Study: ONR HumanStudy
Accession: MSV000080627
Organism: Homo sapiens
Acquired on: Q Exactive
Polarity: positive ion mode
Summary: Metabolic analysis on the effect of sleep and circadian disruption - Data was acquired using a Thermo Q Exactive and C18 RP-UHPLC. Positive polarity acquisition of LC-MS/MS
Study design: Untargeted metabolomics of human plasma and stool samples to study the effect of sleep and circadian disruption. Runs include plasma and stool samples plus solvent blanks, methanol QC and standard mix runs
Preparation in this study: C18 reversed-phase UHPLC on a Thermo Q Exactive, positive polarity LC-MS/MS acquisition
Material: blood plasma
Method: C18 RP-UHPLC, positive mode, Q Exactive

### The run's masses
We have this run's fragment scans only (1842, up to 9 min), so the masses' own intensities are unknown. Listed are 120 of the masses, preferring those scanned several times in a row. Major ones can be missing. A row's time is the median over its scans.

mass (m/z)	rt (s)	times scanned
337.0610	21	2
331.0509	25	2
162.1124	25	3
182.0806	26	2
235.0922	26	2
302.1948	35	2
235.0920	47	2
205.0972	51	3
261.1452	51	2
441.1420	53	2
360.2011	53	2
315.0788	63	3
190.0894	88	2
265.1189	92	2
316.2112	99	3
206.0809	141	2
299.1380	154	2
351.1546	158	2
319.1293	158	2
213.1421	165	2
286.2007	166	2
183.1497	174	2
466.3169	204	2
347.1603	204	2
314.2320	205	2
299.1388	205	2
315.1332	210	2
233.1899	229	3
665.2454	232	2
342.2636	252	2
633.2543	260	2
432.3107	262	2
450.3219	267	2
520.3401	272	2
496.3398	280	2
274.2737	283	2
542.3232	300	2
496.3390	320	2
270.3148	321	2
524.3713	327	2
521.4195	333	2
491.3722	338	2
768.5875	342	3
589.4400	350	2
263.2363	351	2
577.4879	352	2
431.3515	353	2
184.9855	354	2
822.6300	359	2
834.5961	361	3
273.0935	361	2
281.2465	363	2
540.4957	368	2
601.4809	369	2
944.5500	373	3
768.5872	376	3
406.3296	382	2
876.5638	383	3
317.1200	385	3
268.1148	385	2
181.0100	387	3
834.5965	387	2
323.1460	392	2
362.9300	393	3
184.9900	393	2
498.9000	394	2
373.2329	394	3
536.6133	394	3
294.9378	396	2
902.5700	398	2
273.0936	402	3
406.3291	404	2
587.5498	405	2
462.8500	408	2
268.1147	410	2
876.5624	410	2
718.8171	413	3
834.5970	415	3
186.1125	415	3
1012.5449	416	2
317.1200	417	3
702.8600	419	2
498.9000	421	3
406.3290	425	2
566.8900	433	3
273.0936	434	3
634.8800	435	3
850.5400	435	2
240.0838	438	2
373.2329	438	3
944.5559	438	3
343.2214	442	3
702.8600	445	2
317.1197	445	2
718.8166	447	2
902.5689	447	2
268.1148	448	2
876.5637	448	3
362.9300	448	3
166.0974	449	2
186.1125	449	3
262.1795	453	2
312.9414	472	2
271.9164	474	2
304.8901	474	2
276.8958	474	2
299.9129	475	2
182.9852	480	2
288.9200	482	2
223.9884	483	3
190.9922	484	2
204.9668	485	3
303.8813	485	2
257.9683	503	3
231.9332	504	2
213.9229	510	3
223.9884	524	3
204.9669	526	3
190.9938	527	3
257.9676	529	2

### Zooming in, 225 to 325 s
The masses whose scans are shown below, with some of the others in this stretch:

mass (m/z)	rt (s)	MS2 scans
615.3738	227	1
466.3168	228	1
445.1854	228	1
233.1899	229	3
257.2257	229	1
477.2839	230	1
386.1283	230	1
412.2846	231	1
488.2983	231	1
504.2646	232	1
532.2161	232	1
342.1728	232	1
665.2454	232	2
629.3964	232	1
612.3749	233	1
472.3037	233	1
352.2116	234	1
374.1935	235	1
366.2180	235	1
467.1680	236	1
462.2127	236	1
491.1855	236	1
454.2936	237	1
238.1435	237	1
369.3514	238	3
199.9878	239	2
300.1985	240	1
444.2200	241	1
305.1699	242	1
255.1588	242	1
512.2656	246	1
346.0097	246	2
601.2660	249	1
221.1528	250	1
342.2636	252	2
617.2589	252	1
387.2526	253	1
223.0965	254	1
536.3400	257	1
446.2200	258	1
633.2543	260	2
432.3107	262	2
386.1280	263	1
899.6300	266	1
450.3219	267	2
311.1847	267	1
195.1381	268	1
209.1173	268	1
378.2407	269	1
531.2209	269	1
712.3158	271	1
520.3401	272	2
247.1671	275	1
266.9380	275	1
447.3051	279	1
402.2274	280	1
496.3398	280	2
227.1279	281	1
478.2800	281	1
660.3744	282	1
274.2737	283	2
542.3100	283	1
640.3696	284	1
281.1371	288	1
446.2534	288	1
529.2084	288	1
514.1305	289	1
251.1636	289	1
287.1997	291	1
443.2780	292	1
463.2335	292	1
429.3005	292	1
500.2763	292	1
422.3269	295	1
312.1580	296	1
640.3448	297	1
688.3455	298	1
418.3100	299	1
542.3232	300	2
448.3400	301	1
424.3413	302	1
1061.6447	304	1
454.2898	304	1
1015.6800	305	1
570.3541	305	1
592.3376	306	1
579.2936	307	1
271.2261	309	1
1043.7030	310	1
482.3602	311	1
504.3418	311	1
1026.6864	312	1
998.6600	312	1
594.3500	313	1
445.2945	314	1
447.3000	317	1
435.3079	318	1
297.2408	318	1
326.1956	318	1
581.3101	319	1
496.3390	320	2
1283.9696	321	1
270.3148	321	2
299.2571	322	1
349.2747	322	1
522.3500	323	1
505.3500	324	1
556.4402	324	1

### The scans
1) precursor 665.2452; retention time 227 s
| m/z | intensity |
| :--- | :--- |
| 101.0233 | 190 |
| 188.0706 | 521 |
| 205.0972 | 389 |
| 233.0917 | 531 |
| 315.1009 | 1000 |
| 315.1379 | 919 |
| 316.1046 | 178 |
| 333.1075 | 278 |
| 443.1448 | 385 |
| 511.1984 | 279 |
Fragments with one fitting formula: 101.0233 C4H5O3+. Formula: undetermined. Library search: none.

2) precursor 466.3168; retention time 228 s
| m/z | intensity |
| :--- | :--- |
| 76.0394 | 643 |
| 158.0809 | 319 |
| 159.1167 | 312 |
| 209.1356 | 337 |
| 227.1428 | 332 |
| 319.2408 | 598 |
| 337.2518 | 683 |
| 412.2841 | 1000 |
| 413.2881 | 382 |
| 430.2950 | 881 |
[M+H]+ of C26H43NO6; best candidate, uncertain: glycohyocholic acid, CC(CCC(=O)NCC(=O)O)C1CCC2C3C(O)C(O)C4CC(O)CCC4(C)C3CCC12C. Class: Steroids and steroid derivatives.
Assigned peaks:
  76.0394 C2H6NO2+
  158.0809 C7H12NO3+
  159.1167 C12H15+
  227.1428 C16H19O+
  319.2408 C24H31+
  337.2518 C24H33O+
  412.2841 C26H38NO3+ (3 H2O lost)
  430.2950 C26H40NO4+ (2 H2O lost)
Chance of each structure for C26H43NO6 [M+H]+:
  glycohyocholic acid, CC(CCC(=O)NCC(=O)O)C1CCC2C3C(O)C(O)C4CC(O)CCC4(C)C3CCC12C 66%
  none of these 34%

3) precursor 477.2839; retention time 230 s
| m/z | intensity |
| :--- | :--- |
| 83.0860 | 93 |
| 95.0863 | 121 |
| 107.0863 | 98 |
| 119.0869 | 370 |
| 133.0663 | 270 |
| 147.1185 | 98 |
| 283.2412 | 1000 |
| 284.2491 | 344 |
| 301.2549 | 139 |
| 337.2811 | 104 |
The ion is C27H41O7+.
Assigned peaks:
  83.0860 C6H11+
  95.0863 C7H11+
  107.0863 C8H11+
  283.2412 C21H31+
  284.2491 C21H32+•
Chance of each structure:
  CC(OC1OC(C(=O)O)C(O)C(O)C1O)C1CCC2C3CC(O)C4CC(O)CCC4(C)C3CCC12C as [M+H-2H2O]+ 18%
  CC(=O)C1CCC2C3CCC4CC(OC5OC(C(=O)O)C(O)C(O)C5O)CCC4(C)C3CCC12C as [M+H-H2O]+ (in silico) 12%
  none of these 70%

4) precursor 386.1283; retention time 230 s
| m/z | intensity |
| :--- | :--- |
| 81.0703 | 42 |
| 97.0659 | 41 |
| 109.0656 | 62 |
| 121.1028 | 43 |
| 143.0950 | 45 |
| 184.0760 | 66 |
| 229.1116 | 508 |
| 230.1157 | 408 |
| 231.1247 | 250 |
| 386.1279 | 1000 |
Ion C18H20N5O3S+, likely [M+H]+ of C18H19N5O3S; structure open. Class: Benzene and substituted derivatives.
Assigned peaks:
  81.0703 C6H9+
  109.0656 C7H9O+
  230.1157 C12H14N4O+•
  231.1247 C12H15N4O+
  386.1279 precursor
Chance of each structure for C18H19N5O3S [M+H]+:
  Nc1ccc(S(=O)(=O)Nc2nc3ccccc3nc2N2CCOCC2)cc1 11%
  none of these 89%

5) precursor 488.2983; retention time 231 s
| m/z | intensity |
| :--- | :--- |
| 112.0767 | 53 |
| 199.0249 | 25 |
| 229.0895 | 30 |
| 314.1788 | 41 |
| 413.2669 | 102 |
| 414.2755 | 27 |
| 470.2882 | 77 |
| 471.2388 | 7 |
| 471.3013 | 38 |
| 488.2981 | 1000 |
Elutes with scan 2, and the two masses fit one molecule, C26H43NO6, as [M+H]+ there and [M+Na]+ here. So this ion is probably C26H43NNaO6+.
Assigned peaks:
  413.2669 C24H38NaO4+ (C2H5NO2 lost)
  470.2882 C26H41NNaO5+ (H2O lost)
  488.2981 precursor
Chance of each structure for C26H43NO6 [M+Na]+:
  CC(CCC(=O)NCC(=O)O)C1CCC2C3(O)CCC4CC(O)CCC4(C)C3CC(O)C12C 11%
  CC(CCC(=O)NCC(=O)O)C1CCC2C3CC(O)C4CC(O)CCC4(C)C3CC(O)C12C 7%
  CC(CCC(=O)O)C1CCC2C3C(O)CC4CC(OC(=O)CN)CCC4(C)C3CC(O)C12C 3%
  none of these 79%

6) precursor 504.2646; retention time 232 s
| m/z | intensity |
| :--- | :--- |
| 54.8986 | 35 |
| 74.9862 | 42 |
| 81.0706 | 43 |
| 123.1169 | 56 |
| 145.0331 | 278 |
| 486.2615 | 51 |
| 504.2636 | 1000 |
Fragments with one fitting formula: 123.1169 C9H15+, 81.0706 C6H9+. Formula: undetermined. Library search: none.

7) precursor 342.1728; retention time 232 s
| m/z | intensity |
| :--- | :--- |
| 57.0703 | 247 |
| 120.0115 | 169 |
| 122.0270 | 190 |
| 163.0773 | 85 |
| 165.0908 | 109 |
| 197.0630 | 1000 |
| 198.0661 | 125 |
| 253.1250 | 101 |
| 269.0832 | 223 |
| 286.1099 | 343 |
Ion C17H28NO4S+, likely [M+H]+ of C17H27NO4S; structure open. Class: Carboxylic acids and derivatives.
Assigned peaks:
  57.0703 C4H9+
  120.0115 C3H6NO2S+
  122.0270 C3H8NO2S+
  165.0908 C10H13O2+
  197.0630 C10H13O2S+
  253.1250 C14H21O2S+ (C3H7NO2 lost)
  269.0832 C13H17O4S+ (C4H11N lost)
  286.1099 C13H20NO4S+ (C4H8 lost)
Chance of each structure for C17H27NO4S [M+H]+:
  CC(C)(C)c1cc(C(C)(C)C)c(SCC(N)C(=O)O)c(O)c1O 9%
  CC(C)(C)c1cc(O)c(C(C)(C)C)c(SCC(N)C(=O)O)c1O (in silico) 3%
  none of these 88%

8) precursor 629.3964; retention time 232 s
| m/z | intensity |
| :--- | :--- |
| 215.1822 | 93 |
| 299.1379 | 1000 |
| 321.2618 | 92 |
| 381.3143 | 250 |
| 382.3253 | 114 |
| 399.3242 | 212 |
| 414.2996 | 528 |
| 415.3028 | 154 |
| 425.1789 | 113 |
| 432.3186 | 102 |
Tentative composition C32H57N2O10+. This ion alone may not settle the call.
Assigned peaks:
  299.1379 C17H19N2O3+
  321.2618 C17H37O5+
  399.3242 C27H43O2+

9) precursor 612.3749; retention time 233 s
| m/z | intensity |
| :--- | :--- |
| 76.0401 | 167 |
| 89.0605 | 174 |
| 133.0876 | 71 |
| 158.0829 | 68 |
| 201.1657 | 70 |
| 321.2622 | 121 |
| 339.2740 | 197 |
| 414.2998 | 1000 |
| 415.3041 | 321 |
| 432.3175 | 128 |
Ion C32H54NO10+, likely [M+H]+ of C32H53NO10; structure open. Class: Steroids and steroid derivatives.
Assigned peaks:
  76.0401 C2H6NO2+
  89.0605 C4H9O2+
  321.2622 C17H37O5+
  414.2998 C26H40NO3+
Chance of each structure for C32H53NO10 [M+H]+:
  CC(CCC(=O)NCC(=O)O)C1CCC2C3C(O)CC4CC(OC5OC(CO)C(O)C(O)C5O)CCC4(C)C3CCC12C (in silico) 8%
  CC(CCC(=O)NCC(=O)O)C1CCC2C3CCC4CC(OC5OC(CO)C(O)C(O)C5O)CCC4(C)C3CC(O)C12C 5%
  none of these 87%

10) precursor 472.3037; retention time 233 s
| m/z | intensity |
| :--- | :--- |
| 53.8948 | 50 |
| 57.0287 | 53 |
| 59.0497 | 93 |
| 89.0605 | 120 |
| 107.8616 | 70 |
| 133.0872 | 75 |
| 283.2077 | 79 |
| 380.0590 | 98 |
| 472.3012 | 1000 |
The ion is C26H43NNaO5+. This ion alone may not settle the call.

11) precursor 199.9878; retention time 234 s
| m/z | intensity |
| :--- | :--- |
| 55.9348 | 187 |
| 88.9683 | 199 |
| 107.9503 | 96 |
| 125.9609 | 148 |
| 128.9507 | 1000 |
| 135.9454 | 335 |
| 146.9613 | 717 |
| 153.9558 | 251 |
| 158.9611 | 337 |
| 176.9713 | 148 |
Reads as inorganic or metal-containing ion.

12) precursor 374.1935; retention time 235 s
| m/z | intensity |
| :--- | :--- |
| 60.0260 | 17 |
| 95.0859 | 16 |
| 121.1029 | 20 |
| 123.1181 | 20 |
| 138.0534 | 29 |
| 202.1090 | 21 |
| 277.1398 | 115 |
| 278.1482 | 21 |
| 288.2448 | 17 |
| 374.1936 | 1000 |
Tentative composition C19H29NNaO5+. A better scan would help confirm this.
Assigned peaks:
  95.0859 C7H11+
  138.0534 C5H9NNaO2+
  277.1398 C14H22NaO4+ (C5H7NO lost)
  374.1936 precursor
Chance of each structure for C19H29NO5 [M+Na]+:
  dipivefrin, CNCC(O)c1ccc(OC(=O)C(C)(C)C)c(OC(=O)C(C)(C)C)c1 34%
  none of these 66%

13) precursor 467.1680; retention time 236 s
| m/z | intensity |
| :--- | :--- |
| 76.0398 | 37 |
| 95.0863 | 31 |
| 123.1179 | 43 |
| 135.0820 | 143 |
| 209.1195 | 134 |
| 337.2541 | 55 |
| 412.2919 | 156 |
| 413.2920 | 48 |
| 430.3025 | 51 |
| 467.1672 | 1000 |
The ion is C24H28NaO8+. This ion alone may not settle the call.

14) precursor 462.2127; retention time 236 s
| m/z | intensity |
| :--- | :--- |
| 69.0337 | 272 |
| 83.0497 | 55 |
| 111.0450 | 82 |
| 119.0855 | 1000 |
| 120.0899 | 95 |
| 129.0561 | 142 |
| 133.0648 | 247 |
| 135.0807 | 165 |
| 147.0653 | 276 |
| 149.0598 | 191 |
Ion C24H32NO8+, likely [M+NH4]+ of C24H28O8; structure open.
Assigned peaks:
  69.0337 C4H5O+
  83.0497 C5H7O+
  111.0450 C6H7O2+
  119.0855 C9H11+
  133.0648 C9H9O+
  135.0807 C9H11O+
  147.0653 C6H11O4+
  149.0598 C9H9O2+

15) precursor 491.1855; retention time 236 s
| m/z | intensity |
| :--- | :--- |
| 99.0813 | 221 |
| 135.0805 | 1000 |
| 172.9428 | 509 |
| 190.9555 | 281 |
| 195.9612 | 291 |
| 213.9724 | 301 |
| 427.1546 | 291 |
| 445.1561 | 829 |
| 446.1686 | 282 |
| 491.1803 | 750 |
Fragments with one fitting formula: 135.0805 C9H11O+, 99.0813 C6H11O+. Formula: undetermined. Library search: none.

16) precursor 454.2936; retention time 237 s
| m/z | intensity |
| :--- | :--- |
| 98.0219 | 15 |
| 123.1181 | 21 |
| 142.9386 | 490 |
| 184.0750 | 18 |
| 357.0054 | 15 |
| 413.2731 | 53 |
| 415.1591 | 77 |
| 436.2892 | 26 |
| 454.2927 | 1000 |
The ion is C26H41NNaO4+. This ion alone may not settle the call.

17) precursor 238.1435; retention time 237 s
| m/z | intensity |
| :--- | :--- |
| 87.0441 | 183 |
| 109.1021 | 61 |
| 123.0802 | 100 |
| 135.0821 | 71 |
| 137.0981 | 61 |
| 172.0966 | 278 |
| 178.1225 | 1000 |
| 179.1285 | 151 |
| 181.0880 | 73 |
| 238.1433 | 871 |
Ion C13H20NO3+, likely [M+H]+ of C13H19NO3; structure open.
Assigned peaks:
  87.0441 C4H7O2+
  123.0802 C8H11O+
  172.0966 C8H14NO3+ (C5H6 lost)
  178.1225 C11H16NO+ (C2H4O2 lost)
  238.1433 precursor
Chance of each structure for C13H19NO3 [M+H]+:
  CC(=O)OCCN1C2C=CC1C(C)C(=O)C2C 11%
  none of these 89%

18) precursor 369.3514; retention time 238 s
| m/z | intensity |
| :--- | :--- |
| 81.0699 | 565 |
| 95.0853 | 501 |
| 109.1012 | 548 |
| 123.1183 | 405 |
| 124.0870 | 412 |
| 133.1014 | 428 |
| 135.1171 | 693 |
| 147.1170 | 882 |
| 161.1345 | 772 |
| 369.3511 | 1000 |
The ion is C27H45+. Class: Steroids and steroid derivatives. A better scan would help confirm this.
Assigned peaks:
  81.0699 C6H9+
  95.0853 C7H11+
  109.1012 C8H13+
  133.1014 C10H13+
  135.1171 C10H15+
  147.1170 C11H15+
  369.3511 precursor
Chance of each structure:
  5-beta-cholestan-3-beta,6-beta-diol, CC(C)CCCC(C)C1CCC2C3CC(O)C4CC(O)CCC4(C)C3CCC12C as [M+H-2H2O]+ 8%
  Cholesterol, CC(C)CCCC(C)C1CCC2C3CC=C4CC(O)CCC4(C)C3CCC12C as [M+H-H2O]+ 6%
  5beta-cholestane-3alpha,7alpha-diol, CC(C)CCCC(C)C1CCC2C3C(O)CC4CC(O)CCC4(C)C3CCC12C as [M+H-2H2O]+ 6%
  CC(C)CC=CC(C)C1CCC2C3CC=C4CCCCC4(C)C3CCC12C as [M+H]+ 5%
  CC(C)CCCC(C)C1C(O)CC2C3CCC4CC(O)CCC4(C)C3CCC21C as [M+H-2H2O]+ 3%
  none of these 72%

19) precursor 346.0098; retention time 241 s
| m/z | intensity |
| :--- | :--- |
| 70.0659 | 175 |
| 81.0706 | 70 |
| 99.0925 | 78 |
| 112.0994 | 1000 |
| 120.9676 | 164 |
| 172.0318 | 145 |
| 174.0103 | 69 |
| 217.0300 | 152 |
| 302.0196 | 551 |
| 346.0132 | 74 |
Mass differences fit CO2 to 302.0196. Fragments with one fitting formula: 99.0925 C5H11N2+, 81.0706 C6H9+, 70.0659 C4H8N+. Formula: undetermined. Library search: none.

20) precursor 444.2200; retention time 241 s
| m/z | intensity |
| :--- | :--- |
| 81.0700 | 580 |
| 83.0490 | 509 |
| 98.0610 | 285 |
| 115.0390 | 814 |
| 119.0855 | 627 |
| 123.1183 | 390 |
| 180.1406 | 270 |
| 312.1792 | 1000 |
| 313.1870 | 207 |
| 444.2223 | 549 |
Mass differences fit C5H8O4 to 312.1792. Fragments with one fitting formula: 119.0855 C9H11+, 115.0390 C5H7O3+, 81.0700 C6H9+. Formula candidates: C25H34NO4S+ 0.33. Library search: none.

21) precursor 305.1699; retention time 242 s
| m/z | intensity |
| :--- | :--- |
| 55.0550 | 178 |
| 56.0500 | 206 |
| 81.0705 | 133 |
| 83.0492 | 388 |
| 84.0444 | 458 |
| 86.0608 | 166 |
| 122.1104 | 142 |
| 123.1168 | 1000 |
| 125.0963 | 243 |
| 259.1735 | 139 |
Fragments with one fitting formula: 125.0963 C8H13O+, 123.1168 C9H15+, 86.0608 C4H8NO+, 84.0444 C4H6NO+, 83.0492 C5H7O+, 81.0705 C6H9+, 56.0500 C3H6N+, 55.0550 C4H7+. Formula candidates: C13H25N2O6+ 0.28. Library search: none.

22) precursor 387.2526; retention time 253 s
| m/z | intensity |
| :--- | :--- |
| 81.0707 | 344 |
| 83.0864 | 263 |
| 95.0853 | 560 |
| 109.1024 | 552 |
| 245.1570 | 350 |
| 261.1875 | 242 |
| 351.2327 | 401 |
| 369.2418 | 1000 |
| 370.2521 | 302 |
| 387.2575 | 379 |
The ion is C24H35O4+.
Assigned peaks:
  81.0707 C6H9+
  83.0864 C6H11+
  95.0853 C7H11+
  351.2327 C24H31O2+ (2 H2O lost)
  369.2418 C24H33O3+ (H2O lost)
  370.2521 C24H34O3+•
Chance of each structure for C24H34O4 [M+H]+:
  3,12-Dioxochol-4-en-24-oic Acid, CC(CCC(=O)O)C1CCC2C3CCC4=CC(=O)CCC4(C)C3CC(=O)C12C 8%
  1,7-Dioxo-5beta-chol-2-en-24-oic acid, CC(CCC(=O)O)C1CCC2C3C(=O)CC4CC=CC(=O)C4(C)C3CCC12C 3%
  none of these 89%

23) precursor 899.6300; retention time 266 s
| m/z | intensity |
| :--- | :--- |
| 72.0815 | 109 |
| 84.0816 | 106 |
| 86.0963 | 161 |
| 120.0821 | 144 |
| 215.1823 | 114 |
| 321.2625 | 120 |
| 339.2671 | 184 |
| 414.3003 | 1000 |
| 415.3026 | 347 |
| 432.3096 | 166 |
The ion is C52H87N2O10+. A better scan would help confirm this.
Assigned peaks:
  72.0815 C4H10N+
  84.0816 C5H10N+
  86.0963 C5H12N+
  321.2625 C17H37O5+
  339.2671 C24H35O+
  414.3003 C26H40NO3+
  432.3096 C26H42NO4+
Chance of each structure for C26H43NO5 [2M+H]+:
  glycodeoxycholic acid, CC(CCC(=O)NCC(=O)O)C1CCC2C3CCC4CC(O)CCC4(C)C3CC(O)C12C 29%
  Glycoursodeoxycholic acid, CC(CCC(=O)NCC(=O)O)C1CCC2C3C(O)CC4CC(O)CCC4(C)C3CCC12C 24%
  Glycohyodeoxycholic acid, CC(CCC(=O)NCC(=O)O)C1CCC2C3CC(O)C4CC(O)CCC4(C)C3CCC12C 3%
  none of these 44%

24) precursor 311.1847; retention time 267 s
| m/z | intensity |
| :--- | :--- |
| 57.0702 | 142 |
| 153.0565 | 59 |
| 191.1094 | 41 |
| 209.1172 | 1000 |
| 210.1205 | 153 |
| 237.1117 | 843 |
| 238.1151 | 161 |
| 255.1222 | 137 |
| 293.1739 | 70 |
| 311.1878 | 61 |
Tentative composition C17H27O5+.
Assigned peaks:
  57.0702 C4H9+
  209.1172 C12H17O3+
  237.1117 C13H17O4+ (C4H10O lost)
  255.1222 C13H19O5+ (C4H8 lost)
  293.1739 C17H25O4+ (H2O lost)
  311.1878 precursor

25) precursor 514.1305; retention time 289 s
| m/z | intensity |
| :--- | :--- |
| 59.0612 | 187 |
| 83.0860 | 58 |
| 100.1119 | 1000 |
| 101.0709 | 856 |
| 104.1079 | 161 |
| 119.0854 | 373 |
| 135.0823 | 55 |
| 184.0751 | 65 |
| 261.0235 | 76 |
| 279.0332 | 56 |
Fragments with one fitting formula: 119.0854 C9H11+, 101.0709 C4H9N2O+, 100.1119 C6H14N+, 83.0860 C6H11+, 59.0612 C2H7N2+. Formula: undetermined. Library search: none.

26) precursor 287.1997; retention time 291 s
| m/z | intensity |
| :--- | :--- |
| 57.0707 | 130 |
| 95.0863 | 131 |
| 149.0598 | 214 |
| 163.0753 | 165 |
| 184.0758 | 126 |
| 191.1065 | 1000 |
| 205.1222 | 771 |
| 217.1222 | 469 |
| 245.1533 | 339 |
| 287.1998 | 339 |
The ion is C19H27O2+. Class: Prenol lipids.
Assigned peaks:
  57.0707 C4H9+
  95.0863 C7H11+
  149.0598 C9H9O2+
  163.0753 C10H11O2+
  191.1065 C12H15O2+ (C7H12 lost)
  205.1222 C13H17O2+ (C6H10 lost)
  217.1222 C14H17O2+ (C5H10 lost)
  245.1533 C16H21O2+ (C3H6 lost)
  287.1998 precursor

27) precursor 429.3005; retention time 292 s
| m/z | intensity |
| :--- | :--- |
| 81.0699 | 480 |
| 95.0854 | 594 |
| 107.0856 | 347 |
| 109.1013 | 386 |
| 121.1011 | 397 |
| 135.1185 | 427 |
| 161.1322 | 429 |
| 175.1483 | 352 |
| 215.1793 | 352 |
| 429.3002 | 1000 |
Level 3: related to the [M+H-2H2O]+ ion of a known compound, CC(CC(O)C(=O)O)C1CCC2C3C(O)CC4CC(O)CCC4(C)C3CCC12C, with +C3H4O (+56.0262 Da). That gives C27H41O4+. The formula is firmer than the structure.
Assigned peaks:
  95.0854 C7H11+
  107.0856 C8H11+
  109.1013 C8H13+
  121.1011 C9H13+
  161.1322 C12H17+
  175.1483 C13H19+
  215.1793 C16H23+
  429.3002 precursor

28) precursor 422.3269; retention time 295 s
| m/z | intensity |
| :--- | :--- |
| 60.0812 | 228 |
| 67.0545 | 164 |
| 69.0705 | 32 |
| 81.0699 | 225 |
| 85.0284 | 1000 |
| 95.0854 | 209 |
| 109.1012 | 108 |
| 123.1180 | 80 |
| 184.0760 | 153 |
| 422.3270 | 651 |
Level 3: CAR 18:3 | C25H43NO4 | [M+H]+. Double-bond position and branching are not determined.
Assigned peaks:
  60.0812 C3H10N+
  67.0545 C5H7+
  81.0699 C6H9+
  85.0284 C4H5O2+
  95.0854 C7H11+
  109.1012 C8H13+
  184.0760 C12H10NO+
  422.3270 precursor

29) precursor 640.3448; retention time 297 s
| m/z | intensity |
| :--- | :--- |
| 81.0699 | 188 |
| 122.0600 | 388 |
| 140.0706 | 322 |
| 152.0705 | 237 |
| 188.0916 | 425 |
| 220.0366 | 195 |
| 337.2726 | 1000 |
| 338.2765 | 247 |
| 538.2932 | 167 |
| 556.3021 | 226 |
Ion C29H55NO12P+, likely [M+H]+ of C29H54NO12P; structure open.
Assigned peaks:
  81.0699 C6H9+
  122.0600 C7H8NO+
  140.0706 C7H10NO2+
  152.0705 C8H10NO2+
  188.0916 C8H14NO4+
  220.0366 C7H11NO5P+
  337.2726 C21H37O3+
  538.2932 C28H45NO7P+
  556.3021 C28H47NO8P+
Chance of each structure for C29H54NO12P [M+H]+:
  CCCCCC=CCC=CCCCCCCCC(=O)OCC(O)COP(=O)(O)OCCNCC1(O)OCC(O)C(O)C1O 39%
  CCCCCC=CCC=CCCCCCCCC(=O)OC(CO)COP(=O)(O)OCCNCC1(O)OCC(O)C(O)C1O 27%
  Hexosyl LPE 18:2, CCCCCC=CCC=CCCCCCCCC(=O)OC(CO)COP(=O)(O)OCCNC1OC(CO)C(O)C(O)C1O 6%
  none of these 28%

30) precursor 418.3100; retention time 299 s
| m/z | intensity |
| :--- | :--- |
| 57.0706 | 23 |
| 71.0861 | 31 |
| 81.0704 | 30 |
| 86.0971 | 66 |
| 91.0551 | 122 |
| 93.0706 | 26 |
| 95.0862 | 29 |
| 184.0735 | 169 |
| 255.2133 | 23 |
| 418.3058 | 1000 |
Fragments with one fitting formula: 95.0862 C7H11+, 93.0706 C7H9+, 86.0971 C5H12N+, 81.0704 C6H9+, 71.0861 C5H11+, 57.0706 C4H9+. Formula: undetermined. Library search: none.

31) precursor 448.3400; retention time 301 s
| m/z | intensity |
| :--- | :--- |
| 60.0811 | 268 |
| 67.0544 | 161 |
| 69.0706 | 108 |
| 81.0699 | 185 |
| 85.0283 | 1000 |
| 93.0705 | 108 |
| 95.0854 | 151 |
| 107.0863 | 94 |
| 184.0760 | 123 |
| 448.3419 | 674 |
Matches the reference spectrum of CAR 20:4: C27H45NO4, ion [M+H]+. The chain is known only by its carbons and double bonds.
Assigned peaks:
  60.0811 C3H10N+
  67.0544 C5H7+
  69.0706 C5H9+
  81.0699 C6H9+
  85.0283 C4H5O2+
  93.0705 C7H9+
  95.0854 C7H11+
  107.0863 C8H11+
  448.3419 precursor

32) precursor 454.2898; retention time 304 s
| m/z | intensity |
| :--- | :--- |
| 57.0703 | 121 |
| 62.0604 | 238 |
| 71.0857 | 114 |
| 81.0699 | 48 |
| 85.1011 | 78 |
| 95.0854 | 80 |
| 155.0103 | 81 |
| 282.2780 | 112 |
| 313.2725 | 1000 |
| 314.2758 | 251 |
C21H44NO7P, seen as [M+H]+: LPE 16:0. The spectrum gives chain length, not branching or attachment site.
Assigned peaks:
  57.0703 C4H9+
  62.0604 C2H8NO+
  71.0857 C5H11+
  81.0699 C6H9+
  85.1011 C6H13+
  95.0854 C7H11+
  155.0103 C3H8O5P+
  282.2780 C18H36NO+
  313.2725 C19H37O3+

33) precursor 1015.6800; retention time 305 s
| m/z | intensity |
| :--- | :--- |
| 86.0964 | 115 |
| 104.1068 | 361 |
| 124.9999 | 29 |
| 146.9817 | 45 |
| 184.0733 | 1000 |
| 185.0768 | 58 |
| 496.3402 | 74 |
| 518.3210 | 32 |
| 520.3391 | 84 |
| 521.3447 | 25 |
Fragments with one fitting formula: 104.1068 C5H14NO+, 86.0964 C5H12N+. Formula: undetermined. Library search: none.

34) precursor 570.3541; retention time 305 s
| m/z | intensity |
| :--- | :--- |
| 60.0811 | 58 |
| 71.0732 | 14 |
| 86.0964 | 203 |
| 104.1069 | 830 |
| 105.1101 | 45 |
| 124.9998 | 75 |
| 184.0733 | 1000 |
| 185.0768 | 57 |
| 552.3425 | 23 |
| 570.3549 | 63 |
Level 3: LPC 22:5 | C30H52NO7P | [M+H]+. The chain is known only by its carbons and double bonds.
Assigned peaks:
  60.0811 C3H10N+
  86.0964 C5H12N+
  104.1069 C5H14NO+
  124.9998 C2H6O4P+
  184.0733 C5H15NO4P+
  570.3549 precursor

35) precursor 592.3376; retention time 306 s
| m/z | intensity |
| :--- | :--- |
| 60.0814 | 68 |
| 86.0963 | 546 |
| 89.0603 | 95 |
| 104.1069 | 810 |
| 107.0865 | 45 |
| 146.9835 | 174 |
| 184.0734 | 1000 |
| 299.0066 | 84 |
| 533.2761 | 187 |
Comes out with scan 34, and together they fit one molecule, C30H52NO7P, as [M+H]+ there and [M+Na]+ here. The ion is then C30H52NNaO7P+.
Assigned peaks:
  60.0814 C3H10N+
  86.0963 C5H12N+
  104.1069 C5H14NO+
  146.9835 C4H4O4P+

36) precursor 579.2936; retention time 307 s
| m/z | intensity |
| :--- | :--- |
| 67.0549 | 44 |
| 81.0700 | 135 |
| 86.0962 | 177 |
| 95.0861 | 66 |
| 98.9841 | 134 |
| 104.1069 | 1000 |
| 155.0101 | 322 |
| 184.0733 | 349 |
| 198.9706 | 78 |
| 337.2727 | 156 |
Fragments with one fitting formula: 104.1069 C5H14NO+, 95.0861 C7H11+, 86.0962 C5H12N+, 81.0700 C6H9+. Formula: undetermined. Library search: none.

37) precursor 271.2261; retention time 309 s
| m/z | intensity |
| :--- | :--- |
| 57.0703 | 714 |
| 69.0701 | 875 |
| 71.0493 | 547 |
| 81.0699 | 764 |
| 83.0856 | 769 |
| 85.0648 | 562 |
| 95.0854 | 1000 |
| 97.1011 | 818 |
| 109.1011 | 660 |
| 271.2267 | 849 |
The ion is C16H31O3+.
Assigned peaks:
  57.0703 C4H9+
  69.0701 C5H9+
  71.0493 C4H7O+
  81.0699 C6H9+
  83.0856 C6H11+
  85.0648 C5H9O+
  95.0854 C7H11+
  97.1011 C7H13+
  109.1011 C8H13+
  271.2267 precursor

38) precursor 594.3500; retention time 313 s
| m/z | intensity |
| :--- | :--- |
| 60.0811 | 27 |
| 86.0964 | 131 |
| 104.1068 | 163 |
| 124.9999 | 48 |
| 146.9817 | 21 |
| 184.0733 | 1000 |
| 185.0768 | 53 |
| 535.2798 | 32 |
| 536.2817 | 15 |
Tentative composition C30H54NNaO7P+. Class: Glycerophospholipids. This ion alone may not settle the call.
Assigned peaks:
  86.0964 C5H12N+
  104.1068 C5H14NO+

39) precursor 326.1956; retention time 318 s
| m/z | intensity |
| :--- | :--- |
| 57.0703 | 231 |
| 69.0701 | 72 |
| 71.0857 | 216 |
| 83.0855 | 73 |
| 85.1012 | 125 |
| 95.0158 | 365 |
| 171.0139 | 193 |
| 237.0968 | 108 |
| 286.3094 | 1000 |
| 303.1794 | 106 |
Tentative composition C17H28NO5+. The call may need more than this one scan. Much of the strong signal is not assigned to this ion.

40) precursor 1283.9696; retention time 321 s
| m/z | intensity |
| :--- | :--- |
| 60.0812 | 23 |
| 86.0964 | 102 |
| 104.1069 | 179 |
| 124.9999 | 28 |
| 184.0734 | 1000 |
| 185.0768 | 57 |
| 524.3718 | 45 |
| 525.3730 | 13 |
Fragments with one fitting formula: 104.1069 C5H14NO+, 86.0964 C5H12N+. Formula: undetermined. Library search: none.

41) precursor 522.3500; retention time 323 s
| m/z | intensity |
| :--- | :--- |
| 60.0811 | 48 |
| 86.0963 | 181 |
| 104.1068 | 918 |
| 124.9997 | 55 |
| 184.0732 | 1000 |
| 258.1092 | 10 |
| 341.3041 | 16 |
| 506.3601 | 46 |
Fragments with one fitting formula: 104.1068 C5H14NO+, 86.0963 C5H12N+. Formula: undetermined. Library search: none.

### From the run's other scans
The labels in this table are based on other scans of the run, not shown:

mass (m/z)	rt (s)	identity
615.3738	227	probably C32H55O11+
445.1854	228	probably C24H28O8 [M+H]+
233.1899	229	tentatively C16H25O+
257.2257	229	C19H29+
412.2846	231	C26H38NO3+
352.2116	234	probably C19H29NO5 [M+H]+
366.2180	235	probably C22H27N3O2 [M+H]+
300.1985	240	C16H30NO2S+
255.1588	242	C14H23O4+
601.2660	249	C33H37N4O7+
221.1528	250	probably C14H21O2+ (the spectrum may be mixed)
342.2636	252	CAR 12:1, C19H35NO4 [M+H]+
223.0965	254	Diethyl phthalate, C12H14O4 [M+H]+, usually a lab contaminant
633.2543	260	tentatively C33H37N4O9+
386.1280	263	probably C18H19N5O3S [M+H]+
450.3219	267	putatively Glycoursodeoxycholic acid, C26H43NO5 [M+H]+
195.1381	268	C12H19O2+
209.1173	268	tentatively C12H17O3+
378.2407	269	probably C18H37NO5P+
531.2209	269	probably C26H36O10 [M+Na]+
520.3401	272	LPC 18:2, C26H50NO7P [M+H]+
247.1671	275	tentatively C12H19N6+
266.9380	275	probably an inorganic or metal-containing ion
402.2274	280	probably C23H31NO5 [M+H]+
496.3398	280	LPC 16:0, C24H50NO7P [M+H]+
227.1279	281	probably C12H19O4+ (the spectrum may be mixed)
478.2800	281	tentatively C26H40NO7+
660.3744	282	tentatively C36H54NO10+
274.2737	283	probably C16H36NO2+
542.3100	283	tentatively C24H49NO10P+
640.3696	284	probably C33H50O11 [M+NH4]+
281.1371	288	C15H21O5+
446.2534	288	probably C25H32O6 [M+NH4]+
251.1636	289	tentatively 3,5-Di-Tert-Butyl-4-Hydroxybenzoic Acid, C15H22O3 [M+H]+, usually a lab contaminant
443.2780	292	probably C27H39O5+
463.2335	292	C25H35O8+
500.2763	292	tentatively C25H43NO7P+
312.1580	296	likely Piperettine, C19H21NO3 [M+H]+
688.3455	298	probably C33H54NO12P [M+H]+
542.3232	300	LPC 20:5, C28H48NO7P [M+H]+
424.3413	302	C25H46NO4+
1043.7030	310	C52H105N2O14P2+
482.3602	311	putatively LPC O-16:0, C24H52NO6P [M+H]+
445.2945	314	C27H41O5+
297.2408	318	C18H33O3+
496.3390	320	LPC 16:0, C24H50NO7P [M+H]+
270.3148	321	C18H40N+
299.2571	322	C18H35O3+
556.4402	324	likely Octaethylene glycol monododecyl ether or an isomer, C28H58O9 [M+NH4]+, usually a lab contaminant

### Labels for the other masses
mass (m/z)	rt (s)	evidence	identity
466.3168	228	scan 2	tentatively glycohyocholic acid, C26H43NO6 [M+H]+
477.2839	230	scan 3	C27H41O7+
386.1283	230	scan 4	probably C18H19N5O3S [M+H]+
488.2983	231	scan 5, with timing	probably [M+Na]+ of the molecule that gives 466.3168 (tentatively glycohyocholic acid)
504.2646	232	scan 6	unlabelled
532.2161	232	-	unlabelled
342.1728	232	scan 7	probably C17H27NO4S [M+H]+
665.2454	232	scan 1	unlabelled
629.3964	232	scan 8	tentatively C32H57N2O10+
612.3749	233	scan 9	probably C32H53NO10 [M+H]+
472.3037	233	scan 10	probably C26H43NNaO5+
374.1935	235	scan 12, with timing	probably [M+Na]+ of the molecule that gives 352.2116 (C19H29NO5)
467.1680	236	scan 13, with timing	probably [M+Na]+ of the molecule that gives 462.2127 (C24H28O8)
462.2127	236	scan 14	probably C24H28O8 [M+NH4]+
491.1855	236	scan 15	unlabelled
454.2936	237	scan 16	probably C26H41NNaO4+
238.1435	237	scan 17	probably C13H19NO3 [M+H]+
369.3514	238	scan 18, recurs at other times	probably C27H45+ (perhaps background, or a peak's tail)
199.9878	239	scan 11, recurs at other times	probably an inorganic or metal-containing ion (perhaps background, or a peak's tail)
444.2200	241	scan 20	unlabelled
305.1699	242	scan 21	unlabelled
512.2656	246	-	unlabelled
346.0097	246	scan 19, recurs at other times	unlabelled (perhaps background, or a peak's tail)
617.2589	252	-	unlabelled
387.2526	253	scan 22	C24H35O4+
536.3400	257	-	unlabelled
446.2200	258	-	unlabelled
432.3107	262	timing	probably [M+H-H2O]+ of the molecule that gives 450.3219 (putatively Glycoursodeoxycholic acid)
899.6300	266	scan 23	probably C52H87N2O10+
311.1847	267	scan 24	tentatively C17H27O5+
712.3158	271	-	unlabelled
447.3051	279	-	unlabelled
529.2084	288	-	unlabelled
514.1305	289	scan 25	unlabelled
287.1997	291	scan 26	C19H27O2+
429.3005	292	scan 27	C27H41O4+
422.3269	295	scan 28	CAR 18:3, C25H43NO4 [M+H]+
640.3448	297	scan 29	probably C29H54NO12P [M+H]+
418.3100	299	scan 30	unlabelled
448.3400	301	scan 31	putatively CAR 20:4, C27H45NO4 [M+H]+
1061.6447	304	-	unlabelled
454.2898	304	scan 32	putatively LPE 16:0, C21H44NO7P [M+H]+
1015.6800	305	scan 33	unlabelled
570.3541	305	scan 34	LPC 22:5, C30H52NO7P [M+H]+
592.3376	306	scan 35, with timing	probably [M+Na]+ of the molecule that gives 570.3541 (LPC 22:5)
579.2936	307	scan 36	unlabelled
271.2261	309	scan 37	C16H31O3+
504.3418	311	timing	probably [M+Na]+ of the molecule that gives 482.3602 (putatively LPC O-16:0)
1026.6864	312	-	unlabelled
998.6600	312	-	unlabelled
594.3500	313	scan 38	tentatively C30H54NNaO7P+
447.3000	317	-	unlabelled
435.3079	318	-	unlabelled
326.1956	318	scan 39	tentatively C17H28NO5+ (the spectrum may be mixed)
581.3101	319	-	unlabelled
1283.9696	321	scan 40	unlabelled
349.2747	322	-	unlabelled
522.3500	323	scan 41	unlabelled
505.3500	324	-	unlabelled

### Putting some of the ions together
- At 228 s, 2 masses probably come from one molecule, tentatively glycohyocholic acid (C26H43NO6): 466.3168 [M+H]+ and 488.2983 [M+Na]+.
- At 234 s, 2 masses probably come from one molecule, C19H29NO5: 352.2116 [M+H]+ and 374.1935 [M+Na]+.
- At 236 s, 2 masses probably come from one molecule, C24H28O8: 462.2127 [M+NH4]+ and 467.1680 [M+Na]+.
- At 267 s, 2 masses probably come from one molecule, putatively Glycoursodeoxycholic acid (C26H43NO5): 450.3219 [M+H]+ and 432.3107 [M+H-H2O]+.
- At 305 s, 2 masses probably come from one molecule, LPC 22:5 (C30H52NO7P): 570.3541 [M+H]+ and 592.3376 [M+Na]+.
- At 311 s, 2 masses probably come from one molecule, putatively LPC O-16:0 (C24H52NO6P): 482.3602 [M+H]+ and 504.3418 [M+Na]+.